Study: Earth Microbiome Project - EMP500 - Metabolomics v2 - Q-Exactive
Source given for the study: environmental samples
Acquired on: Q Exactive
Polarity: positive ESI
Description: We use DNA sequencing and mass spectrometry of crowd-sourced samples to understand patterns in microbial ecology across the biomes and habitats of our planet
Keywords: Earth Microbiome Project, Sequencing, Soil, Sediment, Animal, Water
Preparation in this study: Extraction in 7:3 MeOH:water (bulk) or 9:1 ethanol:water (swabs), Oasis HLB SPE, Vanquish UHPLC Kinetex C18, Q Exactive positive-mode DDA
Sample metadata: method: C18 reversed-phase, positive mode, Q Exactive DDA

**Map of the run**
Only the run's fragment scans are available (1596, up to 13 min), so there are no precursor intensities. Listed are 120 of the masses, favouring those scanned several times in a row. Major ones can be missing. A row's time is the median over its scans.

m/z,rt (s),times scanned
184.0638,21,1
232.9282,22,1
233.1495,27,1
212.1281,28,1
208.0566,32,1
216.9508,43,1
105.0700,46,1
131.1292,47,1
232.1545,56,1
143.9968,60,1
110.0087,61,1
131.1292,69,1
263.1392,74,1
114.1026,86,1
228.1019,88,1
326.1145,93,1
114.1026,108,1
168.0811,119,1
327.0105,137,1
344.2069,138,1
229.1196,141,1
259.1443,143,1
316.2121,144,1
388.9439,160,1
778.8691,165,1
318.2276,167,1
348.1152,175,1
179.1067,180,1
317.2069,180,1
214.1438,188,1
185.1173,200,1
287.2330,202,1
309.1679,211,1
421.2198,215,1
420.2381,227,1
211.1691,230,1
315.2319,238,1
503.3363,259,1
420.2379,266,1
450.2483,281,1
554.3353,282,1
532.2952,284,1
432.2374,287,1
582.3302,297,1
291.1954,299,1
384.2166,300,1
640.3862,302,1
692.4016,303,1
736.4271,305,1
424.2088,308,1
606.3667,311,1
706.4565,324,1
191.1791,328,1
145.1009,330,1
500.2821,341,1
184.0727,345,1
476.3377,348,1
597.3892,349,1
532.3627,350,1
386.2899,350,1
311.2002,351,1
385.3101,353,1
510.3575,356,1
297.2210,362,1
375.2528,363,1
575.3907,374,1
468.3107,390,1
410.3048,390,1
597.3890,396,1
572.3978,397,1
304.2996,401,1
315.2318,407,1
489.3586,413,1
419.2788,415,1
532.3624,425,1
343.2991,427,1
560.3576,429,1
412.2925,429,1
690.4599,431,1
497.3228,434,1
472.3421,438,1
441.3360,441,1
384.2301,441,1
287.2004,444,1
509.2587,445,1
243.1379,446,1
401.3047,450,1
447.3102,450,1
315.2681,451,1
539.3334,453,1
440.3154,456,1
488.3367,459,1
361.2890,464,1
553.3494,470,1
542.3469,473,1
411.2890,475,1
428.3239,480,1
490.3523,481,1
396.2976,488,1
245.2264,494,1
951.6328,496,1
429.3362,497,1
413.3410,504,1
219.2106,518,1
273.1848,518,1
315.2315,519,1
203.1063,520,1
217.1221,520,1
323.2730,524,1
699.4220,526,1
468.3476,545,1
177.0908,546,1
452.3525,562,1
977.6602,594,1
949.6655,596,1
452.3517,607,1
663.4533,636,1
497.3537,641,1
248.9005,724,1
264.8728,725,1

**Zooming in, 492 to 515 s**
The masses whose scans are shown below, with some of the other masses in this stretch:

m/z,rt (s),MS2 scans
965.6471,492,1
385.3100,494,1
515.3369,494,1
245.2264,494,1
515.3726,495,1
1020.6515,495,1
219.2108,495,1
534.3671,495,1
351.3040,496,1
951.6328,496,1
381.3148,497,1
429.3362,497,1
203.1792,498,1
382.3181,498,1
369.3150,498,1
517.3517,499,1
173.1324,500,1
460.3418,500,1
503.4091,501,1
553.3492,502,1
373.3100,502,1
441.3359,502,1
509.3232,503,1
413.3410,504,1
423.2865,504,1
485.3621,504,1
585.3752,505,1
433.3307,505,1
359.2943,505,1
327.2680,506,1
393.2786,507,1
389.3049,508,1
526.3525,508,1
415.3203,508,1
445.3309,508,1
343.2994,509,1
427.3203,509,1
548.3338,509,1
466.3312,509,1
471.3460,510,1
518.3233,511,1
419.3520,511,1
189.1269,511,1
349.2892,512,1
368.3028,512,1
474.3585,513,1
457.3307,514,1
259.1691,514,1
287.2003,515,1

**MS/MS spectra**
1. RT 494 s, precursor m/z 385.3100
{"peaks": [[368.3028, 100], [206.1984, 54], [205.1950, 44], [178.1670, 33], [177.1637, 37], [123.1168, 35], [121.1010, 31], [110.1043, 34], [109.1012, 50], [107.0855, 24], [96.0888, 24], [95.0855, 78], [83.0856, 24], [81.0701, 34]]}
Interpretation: Ion formula probably C26H41O2+.
Chance of each structure for C26H44O4 [M+H-2H2O]+: Obeticholic acid, CCC1C(O)C2C3CCC(C(C)CCC(=O)O)C3(C)CCC2C2(C)CCC(O)CC12 (29%); CC(CC(C)C1CCC2C3C(O)C(C)C4CC(O)CCC4(C)C3CCC12C)C(=O)O (8%); other (63%)
Fragment ions: 81.0701 C6H9+; 83.0856 C6H11+; 95.0855 C7H11+; 107.0855 C8H11+; 109.1012 C8H13+; 177.1637 C13H21+; 205.1950 C15H25+

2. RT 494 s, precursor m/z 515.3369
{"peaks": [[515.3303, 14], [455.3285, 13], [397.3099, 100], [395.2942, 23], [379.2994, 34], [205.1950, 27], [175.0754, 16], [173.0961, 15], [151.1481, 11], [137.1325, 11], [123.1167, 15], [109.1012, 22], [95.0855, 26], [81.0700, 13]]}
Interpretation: The ion is C31H47O6+.
Fragment ions: 81.0700 C6H9+; 95.0855 C7H11+; 109.1012 C8H13+; 137.1325 C10H17+; 151.1481 C11H19+; 173.0961 C12H13O+; 175.0754 C11H11O2+; 205.1950 C15H25+; 379.2994 C27H39O+; 395.2942 C27H39O2+; 397.3099 C27H41O2+

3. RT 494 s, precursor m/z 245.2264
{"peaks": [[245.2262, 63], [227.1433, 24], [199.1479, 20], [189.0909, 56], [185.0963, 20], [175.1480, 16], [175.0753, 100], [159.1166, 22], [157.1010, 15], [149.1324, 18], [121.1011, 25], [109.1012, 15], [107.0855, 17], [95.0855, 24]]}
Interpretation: The ion is C18H29+. May be an in-source fragment.

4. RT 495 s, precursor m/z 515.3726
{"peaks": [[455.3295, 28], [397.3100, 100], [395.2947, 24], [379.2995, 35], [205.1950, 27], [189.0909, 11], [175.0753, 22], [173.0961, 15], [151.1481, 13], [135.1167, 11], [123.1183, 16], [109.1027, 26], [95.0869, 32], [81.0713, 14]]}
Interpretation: Ion C32H51O5+, likely [M+H]+ of C32H50O5; structure open.
Fragment ions: 151.1481 C11H19+; 173.0961 C12H13O+; 175.0753 C11H11O2+; 189.0909 C12H13O2+; 205.1950 C15H25+; 379.2995 C27H39O+; 395.2947 C27H39O2+; 397.3100 C27H41O2+

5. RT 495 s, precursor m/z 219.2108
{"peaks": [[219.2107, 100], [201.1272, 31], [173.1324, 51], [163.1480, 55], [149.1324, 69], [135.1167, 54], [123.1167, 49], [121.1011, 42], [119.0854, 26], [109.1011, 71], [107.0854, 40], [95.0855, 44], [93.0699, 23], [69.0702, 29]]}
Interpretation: The ion is C16H27+.
Fragment ions: 69.0702 C5H9+; 93.0699 C7H9+; 95.0855 C7H11+; 107.0854 C8H11+; 109.1011 C8H13+; 119.0854 C9H11+; 149.1324 C11H17+ loss of C5H10; 163.1480 C12H19+ loss of C4H8; 219.2107 precursor

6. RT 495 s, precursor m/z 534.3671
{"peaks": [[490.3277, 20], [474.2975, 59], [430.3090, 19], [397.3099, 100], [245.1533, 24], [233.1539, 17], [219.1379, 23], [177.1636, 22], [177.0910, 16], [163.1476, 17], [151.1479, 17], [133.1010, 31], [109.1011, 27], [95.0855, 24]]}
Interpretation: By mass alone: 163.1476 C12H19+, 151.1479 C11H19+, 109.1011 C8H13+, 95.0855 C7H11+.

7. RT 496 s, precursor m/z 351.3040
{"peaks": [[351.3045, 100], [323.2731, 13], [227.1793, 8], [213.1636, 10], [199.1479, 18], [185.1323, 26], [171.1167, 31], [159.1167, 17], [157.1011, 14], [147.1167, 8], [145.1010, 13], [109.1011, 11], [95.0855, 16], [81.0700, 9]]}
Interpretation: Ion formula probably C26H39+.
Fragment ions: 81.0700 C6H9+; 95.0855 C7H11+; 109.1011 C8H13+; 145.1010 C11H13+; 147.1167 C11H15+; 157.1011 C12H13+; 159.1167 C12H15+; 171.1167 C13H15+; 185.1323 C14H17+; 199.1479 C15H19+; 213.1636 C16H21+; 227.1793 C17H23+; 323.2731 C24H35+ loss of C2H4; 351.3045 precursor

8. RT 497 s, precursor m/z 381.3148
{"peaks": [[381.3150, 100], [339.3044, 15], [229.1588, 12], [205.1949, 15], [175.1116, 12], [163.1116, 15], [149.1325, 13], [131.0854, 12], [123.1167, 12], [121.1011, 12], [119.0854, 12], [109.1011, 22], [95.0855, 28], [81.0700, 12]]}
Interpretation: The ion is C27H41O+.
Fragment ions: 81.0700 C6H9+; 95.0855 C7H11+; 109.1011 C8H13+; 119.0854 C9H11+; 131.0854 C10H11+; 149.1325 C11H17+; 163.1116 C11H15O+; 175.1116 C12H15O+; 205.1949 C15H25+; 229.1588 C16H21O+; 339.3044 C25H39+ loss of C2H2O; 381.3150 precursor

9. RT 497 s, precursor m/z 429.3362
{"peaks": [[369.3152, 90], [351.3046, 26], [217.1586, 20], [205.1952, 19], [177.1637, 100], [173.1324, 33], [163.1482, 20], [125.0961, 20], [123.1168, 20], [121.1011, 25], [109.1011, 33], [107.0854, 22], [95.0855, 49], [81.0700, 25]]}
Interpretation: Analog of 2a-Acetoxy-3,22-stictandione (CC(=O)OC1CC2(C)C(CCC3(C)C2CCC2C4(C)CCC(C)(C)C(=O)C4CCC23C)C(C)(C)C1=O); mass difference -70.0419, -C4H6O. (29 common, 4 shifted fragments) Formula C28H44O3, [M+H]+. The scaffold is a hypothesis.
Fragment ions: 81.0700 C6H9+; 95.0855 C7H11+; 107.0854 C8H11+; 109.1011 C8H13+; 125.0961 C8H13O+; 163.1482 C12H19+; 173.1324 C13H17+; 177.1637 C13H21+; 351.3046 C26H39+ loss of C2H6O3; 369.3152 C26H41O+ loss of C2H4O2

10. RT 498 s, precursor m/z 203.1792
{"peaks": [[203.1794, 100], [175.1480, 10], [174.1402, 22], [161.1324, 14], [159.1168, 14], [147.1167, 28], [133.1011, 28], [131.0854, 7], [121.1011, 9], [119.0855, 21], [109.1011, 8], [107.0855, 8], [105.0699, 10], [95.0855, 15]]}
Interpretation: The ion is C15H23+.
Fragment ions: 95.0855 C7H11+; 105.0699 C8H9+ loss of C7H14; 107.0855 C8H11+ loss of C7H12; 109.1011 C8H13+ loss of C7H10; 119.0855 C9H11+ loss of C6H12; 131.0854 C10H11+ loss of C5H12; 147.1167 C11H15+ loss of C4H8; 159.1168 C12H15+ loss of C3H8; 161.1324 C12H17+ loss of C3H6; 174.1402 C13H18+•; 175.1480 C13H19+ loss of C2H4; 203.1794 precursor

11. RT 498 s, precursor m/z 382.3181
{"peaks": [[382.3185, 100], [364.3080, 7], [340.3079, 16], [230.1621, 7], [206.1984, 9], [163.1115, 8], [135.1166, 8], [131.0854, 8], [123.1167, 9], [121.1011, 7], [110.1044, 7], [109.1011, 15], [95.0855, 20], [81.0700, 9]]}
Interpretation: The ion is C27H41O+. The selected precursor is its M+1 isotope peak.

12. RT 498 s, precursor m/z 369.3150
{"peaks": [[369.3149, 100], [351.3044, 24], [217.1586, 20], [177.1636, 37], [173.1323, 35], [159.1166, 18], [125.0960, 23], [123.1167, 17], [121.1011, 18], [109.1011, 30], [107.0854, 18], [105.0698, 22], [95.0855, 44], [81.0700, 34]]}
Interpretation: The ion is C26H41O+.
Fragment ions: 81.0700 C6H9+; 95.0855 C7H11+; 105.0698 C8H9+; 107.0854 C8H11+; 109.1011 C8H13+; 125.0960 C8H13O+; 159.1166 C12H15+; 173.1323 C13H17+; 177.1636 C13H21+; 217.1586 C15H21O+; 351.3044 C26H39+ loss of H2O; 369.3149 precursor

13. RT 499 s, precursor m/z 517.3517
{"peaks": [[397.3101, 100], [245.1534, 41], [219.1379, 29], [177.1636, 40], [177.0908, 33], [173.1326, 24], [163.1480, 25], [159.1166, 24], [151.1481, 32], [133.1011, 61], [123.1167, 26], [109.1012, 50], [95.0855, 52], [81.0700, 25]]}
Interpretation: Ion C31H49O6+, likely [M+H]+ of C31H48O6; structure open. Class: Prenol lipids.
Fragment ions: 81.0700 C6H9+; 95.0855 C7H11+; 109.1012 C8H13+; 151.1481 C11H19+; 159.1166 C12H15+; 163.1480 C12H19+; 173.1326 C13H17+; 177.0908 C11H13O2+; 177.1636 C13H21+; 219.1379 C14H19O2+; 245.1534 C16H21O2+; 397.3101 C27H41O2+

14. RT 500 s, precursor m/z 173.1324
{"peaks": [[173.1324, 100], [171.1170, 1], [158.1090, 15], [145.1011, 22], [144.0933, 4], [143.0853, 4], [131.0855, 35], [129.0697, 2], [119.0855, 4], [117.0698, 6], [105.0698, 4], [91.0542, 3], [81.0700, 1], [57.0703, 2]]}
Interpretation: The ion is C13H17+.
Fragment ions: 57.0703 C4H9+; 91.0542 C7H7+ loss of C6H10; 105.0698 C8H9+ loss of C5H8; 117.0698 C9H9+ loss of C4H8; 119.0855 C9H11+ loss of C4H6; 129.0697 C10H9+ loss of C3H8; 131.0855 C10H11+ loss of C3H6; 143.0853 C11H11+ loss of C2H6; 144.0933 C11H12+•; 145.1011 C11H13+ loss of C2H4; 158.1090 C12H14+•; 173.1324 precursor

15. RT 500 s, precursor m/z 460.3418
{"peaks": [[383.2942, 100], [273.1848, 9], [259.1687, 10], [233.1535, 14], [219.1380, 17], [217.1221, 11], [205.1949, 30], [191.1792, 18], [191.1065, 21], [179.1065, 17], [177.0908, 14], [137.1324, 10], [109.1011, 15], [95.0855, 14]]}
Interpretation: The ion is C28H46NO4+.
Fragment ions: 95.0855 C7H11+; 109.1011 C8H13+; 137.1324 C10H17+; 177.0908 C11H13O2+; 179.1065 C11H15O2+; 191.1065 C12H15O2+; 191.1792 C14H23+; 205.1949 C15H25+; 217.1221 C14H17O2+; 219.1380 C14H19O2+; 233.1535 C15H21O2+; 259.1687 C17H23O2+; 273.1848 C18H25O2+; 383.2942 C26H39O2+ loss of C2H7NO2

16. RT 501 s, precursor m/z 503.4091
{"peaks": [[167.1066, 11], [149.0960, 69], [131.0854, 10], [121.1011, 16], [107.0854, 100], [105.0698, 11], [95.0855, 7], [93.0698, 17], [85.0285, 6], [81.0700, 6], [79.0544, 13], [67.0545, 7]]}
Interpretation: The ion is C32H55O4+.
Fragment ions: 67.0545 C5H7+; 79.0544 C6H7+; 81.0700 C6H9+; 85.0285 C4H5O2+; 93.0698 C7H9+; 95.0855 C7H11+; 105.0698 C8H9+; 107.0854 C8H11+; 131.0854 C10H11+; 149.0960 C10H13O+; 167.1066 C10H15O2+

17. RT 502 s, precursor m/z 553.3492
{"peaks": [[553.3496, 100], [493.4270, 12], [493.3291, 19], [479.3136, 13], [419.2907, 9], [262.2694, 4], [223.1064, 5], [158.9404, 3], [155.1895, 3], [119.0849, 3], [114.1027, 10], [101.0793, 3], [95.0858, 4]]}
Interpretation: The ion is C32H50NaO6+.
Chance of each structure for C32H50O6 [M+Na]+: CCC(=O)OC1CC2C3(C)CCC4C(C)(CC)CCCC4(C)C3CC(OC(C)=O)C2(C)C(C=O)C1C(C)=O (20%); other (80%)
Fragment ions: 95.0858 C7H11+; 119.0849 C9H11+; 419.2907 C27H40NaO2+; 493.3291 C30H46NaO4+ loss of C2H4O2; 553.3496 precursor

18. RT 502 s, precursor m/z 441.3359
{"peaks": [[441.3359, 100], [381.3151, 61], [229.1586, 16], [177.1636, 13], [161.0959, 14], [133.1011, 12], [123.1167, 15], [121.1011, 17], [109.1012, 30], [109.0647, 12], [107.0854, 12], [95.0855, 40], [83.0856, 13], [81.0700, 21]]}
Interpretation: The ion is C29H45O3+.
Fragment ions: 81.0700 C6H9+; 83.0856 C6H11+; 95.0855 C7H11+; 107.0854 C8H11+; 109.0647 C7H9O+; 109.1012 C8H13+; 161.0959 C11H13O+; 177.1636 C13H21+; 229.1586 C16H21O+; 381.3151 C27H41O+ loss of C2H4O2; 441.3359 precursor

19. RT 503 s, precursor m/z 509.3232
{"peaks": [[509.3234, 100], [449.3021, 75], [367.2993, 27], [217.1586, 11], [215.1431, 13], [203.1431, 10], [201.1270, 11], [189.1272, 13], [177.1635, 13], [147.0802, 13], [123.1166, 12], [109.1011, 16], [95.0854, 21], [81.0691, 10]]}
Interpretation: Ion C30H46NaO5+, likely [M+Na]+ of C30H46O5; structure open.
Fragment ions: 81.0691 C6H9+; 95.0854 C7H11+; 109.1011 C8H13+; 147.0802 C10H11O+; 177.1635 C13H21+; 189.1272 C13H17O+; 201.1270 C14H17O+; 203.1431 C14H19O+; 215.1431 C15H19O+; 217.1586 C15H21O+; 367.2993 C26H39O+; 449.3021 C28H42NaO3+ loss of C2H4O2; 509.3234 precursor

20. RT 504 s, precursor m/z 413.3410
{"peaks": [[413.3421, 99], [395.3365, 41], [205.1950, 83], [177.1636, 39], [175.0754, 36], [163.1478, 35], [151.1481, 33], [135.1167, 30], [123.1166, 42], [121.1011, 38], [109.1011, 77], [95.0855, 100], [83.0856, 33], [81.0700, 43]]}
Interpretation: The ion is C28H45O2+.
Chance of each structure for C28H44O2 [M+H]+: 1alpha-hydroxyvitamin D2, C=C1C(=CC=C2CCCC3(C)C2CCC3C(C)C=CC(C)C(C)C)CC(O)CC1O (17%); CC1(C)CCC2(C)CCC3(C)C(=CC(=O)C4C5(C)CCC(O)CC5CCC43C)C2C1 (4%); CCC1(C)C(C(C)C)CCC2(C)C3CCC4(C=O)CC(=O)C(C(C)C)=C4C3CCC12 (4%); other (75%)
Fragment ions: 81.0700 C6H9+; 83.0856 C6H11+; 95.0855 C7H11+; 109.1011 C8H13+; 151.1481 C11H19+; 163.1478 C12H19+; 175.0754 C11H11O2+; 177.1636 C13H21+; 205.1950 C15H25+; 413.3421 precursor

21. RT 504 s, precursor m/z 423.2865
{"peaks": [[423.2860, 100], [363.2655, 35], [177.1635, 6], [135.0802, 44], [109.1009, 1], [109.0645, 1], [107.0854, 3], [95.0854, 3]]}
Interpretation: Ion formula probably C26H40NaO3+.
Chance of each structure for C26H40O3 [M+Na]+: Hyrtial, CC(=O)OC1CC2C3(C)CCCC(C)(C)C3CCC2(C)C2CC=C(C=O)CC12C (37%); CC=C1C(=O)C2C(CCC3(C)C(C(C)C)CCC23)C2(C)CCC(OC(C)=O)CC12 (5%); other (58%)
Fragment ions: 95.0854 C7H11+; 107.0854 C8H11+; 135.0802 C9H11O+; 177.1635 C13H21+; 363.2655 C24H36NaO+ loss of C2H4O2; 423.2860 precursor

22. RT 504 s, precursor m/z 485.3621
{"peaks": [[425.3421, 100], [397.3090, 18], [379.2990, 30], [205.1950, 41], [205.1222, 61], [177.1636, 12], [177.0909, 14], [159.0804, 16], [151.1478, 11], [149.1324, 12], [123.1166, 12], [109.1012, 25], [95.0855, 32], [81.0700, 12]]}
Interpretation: The ion is C31H49O4+.
Fragment ions: 81.0700 C6H9+; 95.0855 C7H11+; 109.1012 C8H13+; 149.1324 C11H17+; 151.1478 C11H19+; 159.0804 C11H11O+; 177.0909 C11H13O2+; 177.1636 C13H21+; 205.1222 C13H17O2+; 205.1950 C15H25+; 379.2990 C27H39O+; 397.3090 C27H41O2+ loss of C4H8O2; 425.3421 C29H45O2+ loss of C2H4O2

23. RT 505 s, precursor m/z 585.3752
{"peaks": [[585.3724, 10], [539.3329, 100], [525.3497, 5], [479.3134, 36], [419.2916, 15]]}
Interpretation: Ion formula probably C33H54NaO7+.
Fragment ions: 419.2916 C27H40NaO2+; 479.3134 C29H44NaO4+; 539.3329 C31H48NaO6+ loss of C2H6O; 585.3724 precursor

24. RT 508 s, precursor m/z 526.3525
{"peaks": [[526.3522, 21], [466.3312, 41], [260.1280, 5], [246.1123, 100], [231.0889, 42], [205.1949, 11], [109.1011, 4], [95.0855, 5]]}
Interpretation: Ion C32H48NO5+, likely [M+H]+ of C32H47NO5; structure open.
Fragment ions: 95.0855 C7H11+; 205.1949 C15H25+; 231.0889 C13H13NO3+•; 246.1123 C14H16NO3+; 260.1280 C15H18NO3+; 466.3312 C30H44NO3+ loss of C2H4O2; 526.3522 precursor

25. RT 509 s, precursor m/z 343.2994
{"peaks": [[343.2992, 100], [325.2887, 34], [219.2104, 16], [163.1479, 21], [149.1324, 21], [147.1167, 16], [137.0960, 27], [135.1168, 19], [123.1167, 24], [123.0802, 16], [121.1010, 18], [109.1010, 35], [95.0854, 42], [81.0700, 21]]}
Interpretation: The ion is C24H39O+. Class: Steroids and steroid derivatives.
Fragment ions: 81.0700 C6H9+; 95.0854 C7H11+; 109.1010 C8H13+; 123.0802 C8H11O+; 137.0960 C9H13O+; 147.1167 C11H15+; 149.1324 C11H17+; 163.1479 C12H19+; 219.2104 C16H27+; 325.2887 C24H37+ loss of H2O; 343.2992 precursor

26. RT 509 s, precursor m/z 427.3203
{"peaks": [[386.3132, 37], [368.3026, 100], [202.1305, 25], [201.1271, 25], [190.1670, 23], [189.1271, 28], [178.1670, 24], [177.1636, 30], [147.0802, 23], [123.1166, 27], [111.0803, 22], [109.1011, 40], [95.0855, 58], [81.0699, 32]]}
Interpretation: Ion formula probably C28H43O3+.
Fragment ions: 81.0699 C6H9+; 95.0855 C7H11+; 109.1011 C8H13+; 111.0803 C7H11O+; 147.0802 C10H11O+; 177.1636 C13H21+; 189.1271 C13H17O+; 201.1271 C14H17O+

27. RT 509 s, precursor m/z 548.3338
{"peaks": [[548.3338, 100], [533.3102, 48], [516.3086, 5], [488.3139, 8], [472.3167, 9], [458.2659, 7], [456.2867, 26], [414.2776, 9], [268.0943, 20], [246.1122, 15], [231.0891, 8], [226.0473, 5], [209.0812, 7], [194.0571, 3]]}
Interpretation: Comes out with scan 24, and together they fit one molecule, C32H47NO5, as [M+H]+ there and [M+Na]+ here. So this ion is probably C32H47NNaO5+.
Fragment ions: 194.0571 C11H9NNaO+; 209.0812 C11H13O4+; 226.0473 C11H9NNaO3+; 231.0891 C13H13NO3+•; 246.1122 C14H16NO3+; 268.0943 C14H15NNaO3+; 456.2867 C29H39NNaO2+ loss of C3H8O3; 458.2659 C28H37NNaO3+ loss of C4H10O2; 472.3167 C30H43NNaO2+ loss of C2H4O3; 488.3139 C30H43NNaO3+ loss of C2H4O2; 516.3086 C31H43NNaO4+ loss of CH4O; 533.3102 C31H44NNaO5+•; 548.3338 precursor

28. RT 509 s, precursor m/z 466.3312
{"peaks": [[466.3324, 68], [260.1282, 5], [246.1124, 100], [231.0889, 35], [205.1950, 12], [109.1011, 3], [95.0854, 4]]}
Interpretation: The ion is best explained as C30H44NO3+.
Fragment ions: 205.1950 C15H25+; 231.0889 C13H13NO3+•; 246.1124 C14H16NO3+; 260.1282 C15H18NO3+; 466.3324 precursor

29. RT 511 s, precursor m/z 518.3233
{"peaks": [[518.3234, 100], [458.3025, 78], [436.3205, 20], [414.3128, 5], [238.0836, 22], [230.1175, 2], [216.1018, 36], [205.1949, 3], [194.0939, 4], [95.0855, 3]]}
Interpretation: Ion C31H45NNaO4+, likely [M+Na]+ of C31H45NO4; structure open.
Fragment ions: 194.0939 C12H13NNa+; 205.1949 C15H25+; 216.1018 C13H14NO2+; 238.0836 C13H13NNaO2+; 414.3128 C28H41NNa+; 436.3205 C29H42NO2+ loss of C2H3NaO2; 458.3025 C29H41NNaO2+ loss of C2H4O2; 518.3234 precursor

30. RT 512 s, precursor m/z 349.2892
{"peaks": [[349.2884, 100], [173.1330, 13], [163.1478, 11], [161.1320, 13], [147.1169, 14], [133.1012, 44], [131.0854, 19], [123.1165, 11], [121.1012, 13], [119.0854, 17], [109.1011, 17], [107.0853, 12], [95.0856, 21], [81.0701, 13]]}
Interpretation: Ion formula probably C26H37+. Another ion of the same compound would help confirm this.
Fragment ions: 81.0701 C6H9+; 95.0856 C7H11+; 107.0853 C8H11+; 109.1011 C8H13+; 119.0854 C9H11+; 131.0854 C10H11+; 147.1169 C11H15+; 161.1320 C12H17+; 163.1478 C12H19+; 173.1330 C13H17+; 349.2884 precursor

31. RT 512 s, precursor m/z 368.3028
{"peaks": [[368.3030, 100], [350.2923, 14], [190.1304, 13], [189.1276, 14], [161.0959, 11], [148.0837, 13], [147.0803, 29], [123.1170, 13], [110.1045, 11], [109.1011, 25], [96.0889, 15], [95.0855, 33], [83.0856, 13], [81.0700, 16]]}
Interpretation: Precursor loses H2O to 350.2923. By mass alone: 109.1011 C8H13+, 95.0855 C7H11+, 83.0856 C6H11+, 81.0700 C6H9+.

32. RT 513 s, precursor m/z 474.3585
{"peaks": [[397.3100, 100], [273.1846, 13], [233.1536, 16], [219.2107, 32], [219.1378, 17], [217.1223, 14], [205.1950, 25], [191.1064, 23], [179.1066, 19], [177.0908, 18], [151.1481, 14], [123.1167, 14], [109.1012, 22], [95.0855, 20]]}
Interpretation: Tentatively CCC1(C)CCCC2(C)C1CCC1(C)C2CC(OC(C)=O)C2(C)C3=C(CCC12)C(C)OC3=O or a related isomer (C29H44O4, [M+NH4]+). Class: Prenol lipids.
Chance of each structure for C29H44O4 [M+NH4]+: CCC1(C)CCCC2(C)C1CCC1(C)C2CC(OC(C)=O)C2(C)C3=C(CCC12)C(C)OC3=O (25%); other (75%)
Fragment ions: 95.0855 C7H11+; 109.1012 C8H13+; 151.1481 C11H19+; 177.0908 C11H13O2+; 179.1066 C11H15O2+; 191.1064 C12H15O2+; 205.1950 C15H25+; 217.1223 C14H17O2+; 219.1378 C14H19O2+; 219.2107 C16H27+; 233.1536 C15H21O2+; 273.1846 C18H25O2+; 397.3100 C27H41O2+ loss of C2H7NO2

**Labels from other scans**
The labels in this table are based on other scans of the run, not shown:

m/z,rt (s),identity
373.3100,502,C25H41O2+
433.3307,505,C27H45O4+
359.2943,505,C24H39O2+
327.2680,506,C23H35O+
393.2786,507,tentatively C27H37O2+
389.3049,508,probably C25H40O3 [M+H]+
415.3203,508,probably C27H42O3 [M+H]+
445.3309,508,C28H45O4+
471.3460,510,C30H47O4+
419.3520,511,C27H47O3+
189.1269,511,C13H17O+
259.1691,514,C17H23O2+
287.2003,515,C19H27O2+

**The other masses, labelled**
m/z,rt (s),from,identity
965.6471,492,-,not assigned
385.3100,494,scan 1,tentatively C26H41O2+
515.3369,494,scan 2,C31H47O6+
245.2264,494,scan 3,probably C18H29+
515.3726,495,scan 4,probably C32H50O5 [M+H]+
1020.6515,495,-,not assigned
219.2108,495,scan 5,C16H27+
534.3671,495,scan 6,not assigned
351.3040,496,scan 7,tentatively C26H39+
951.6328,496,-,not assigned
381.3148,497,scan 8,C27H41O+
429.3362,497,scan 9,probably C28H44O3 [M+H]+
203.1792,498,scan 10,C15H23+
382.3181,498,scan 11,perhaps an isotope peak of C27H41O+
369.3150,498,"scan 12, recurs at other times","C26H41O+ (perhaps background, or a peak's tail)"
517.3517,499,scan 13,probably C31H48O6 [M+H]+
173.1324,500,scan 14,C13H17+
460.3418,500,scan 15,C28H46NO4+
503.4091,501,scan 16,C32H55O4+
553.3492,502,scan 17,C32H50NaO6+
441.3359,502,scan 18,C29H45O3+
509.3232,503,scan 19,probably C30H46O5 [M+Na]+
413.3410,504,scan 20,C28H45O2+
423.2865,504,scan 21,tentatively C26H40NaO3+
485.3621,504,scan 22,C31H49O4+
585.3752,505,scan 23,tentatively C33H54NaO7+
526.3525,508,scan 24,probably C32H47NO5 [M+H]+
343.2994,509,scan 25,C24H39O+
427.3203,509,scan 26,tentatively C28H43O3+
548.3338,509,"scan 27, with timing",probably [M+Na]+ of the molecule that gives 526.3525 (C32H47NO5)
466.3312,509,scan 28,C30H44NO3+
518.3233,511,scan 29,probably C31H45NO4 [M+Na]+
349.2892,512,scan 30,tentatively C26H37+
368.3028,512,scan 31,not assigned
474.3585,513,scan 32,"tentatively CCC1(C)CCCC2(C)C1CCC1(C)C2CC(OC(C)=O)C2(C)C3=C(CCC12)C(C)OC3=O or an isomer, C29H44O4 [M+NH4]+"
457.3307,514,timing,probably [M+H]+ of the molecule that gives 474.3585 (C29H44O4)

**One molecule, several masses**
- At 508 s, 2 masses probably come from one molecule, C32H47NO5: 526.3525 [M+H]+ and 548.3338 [M+Na]+.
- At 513 s, 2 masses probably come from one molecule, tentatively CCC1(C)CCCC2(C)C1CCC1(C)C2CC(OC(C)=O)C2(C)C3=C(CCC12)C(C)OC3=O or an isomer (C29H44O4): 474.3585 [M+NH4]+ and 457.3307 [M+H]+.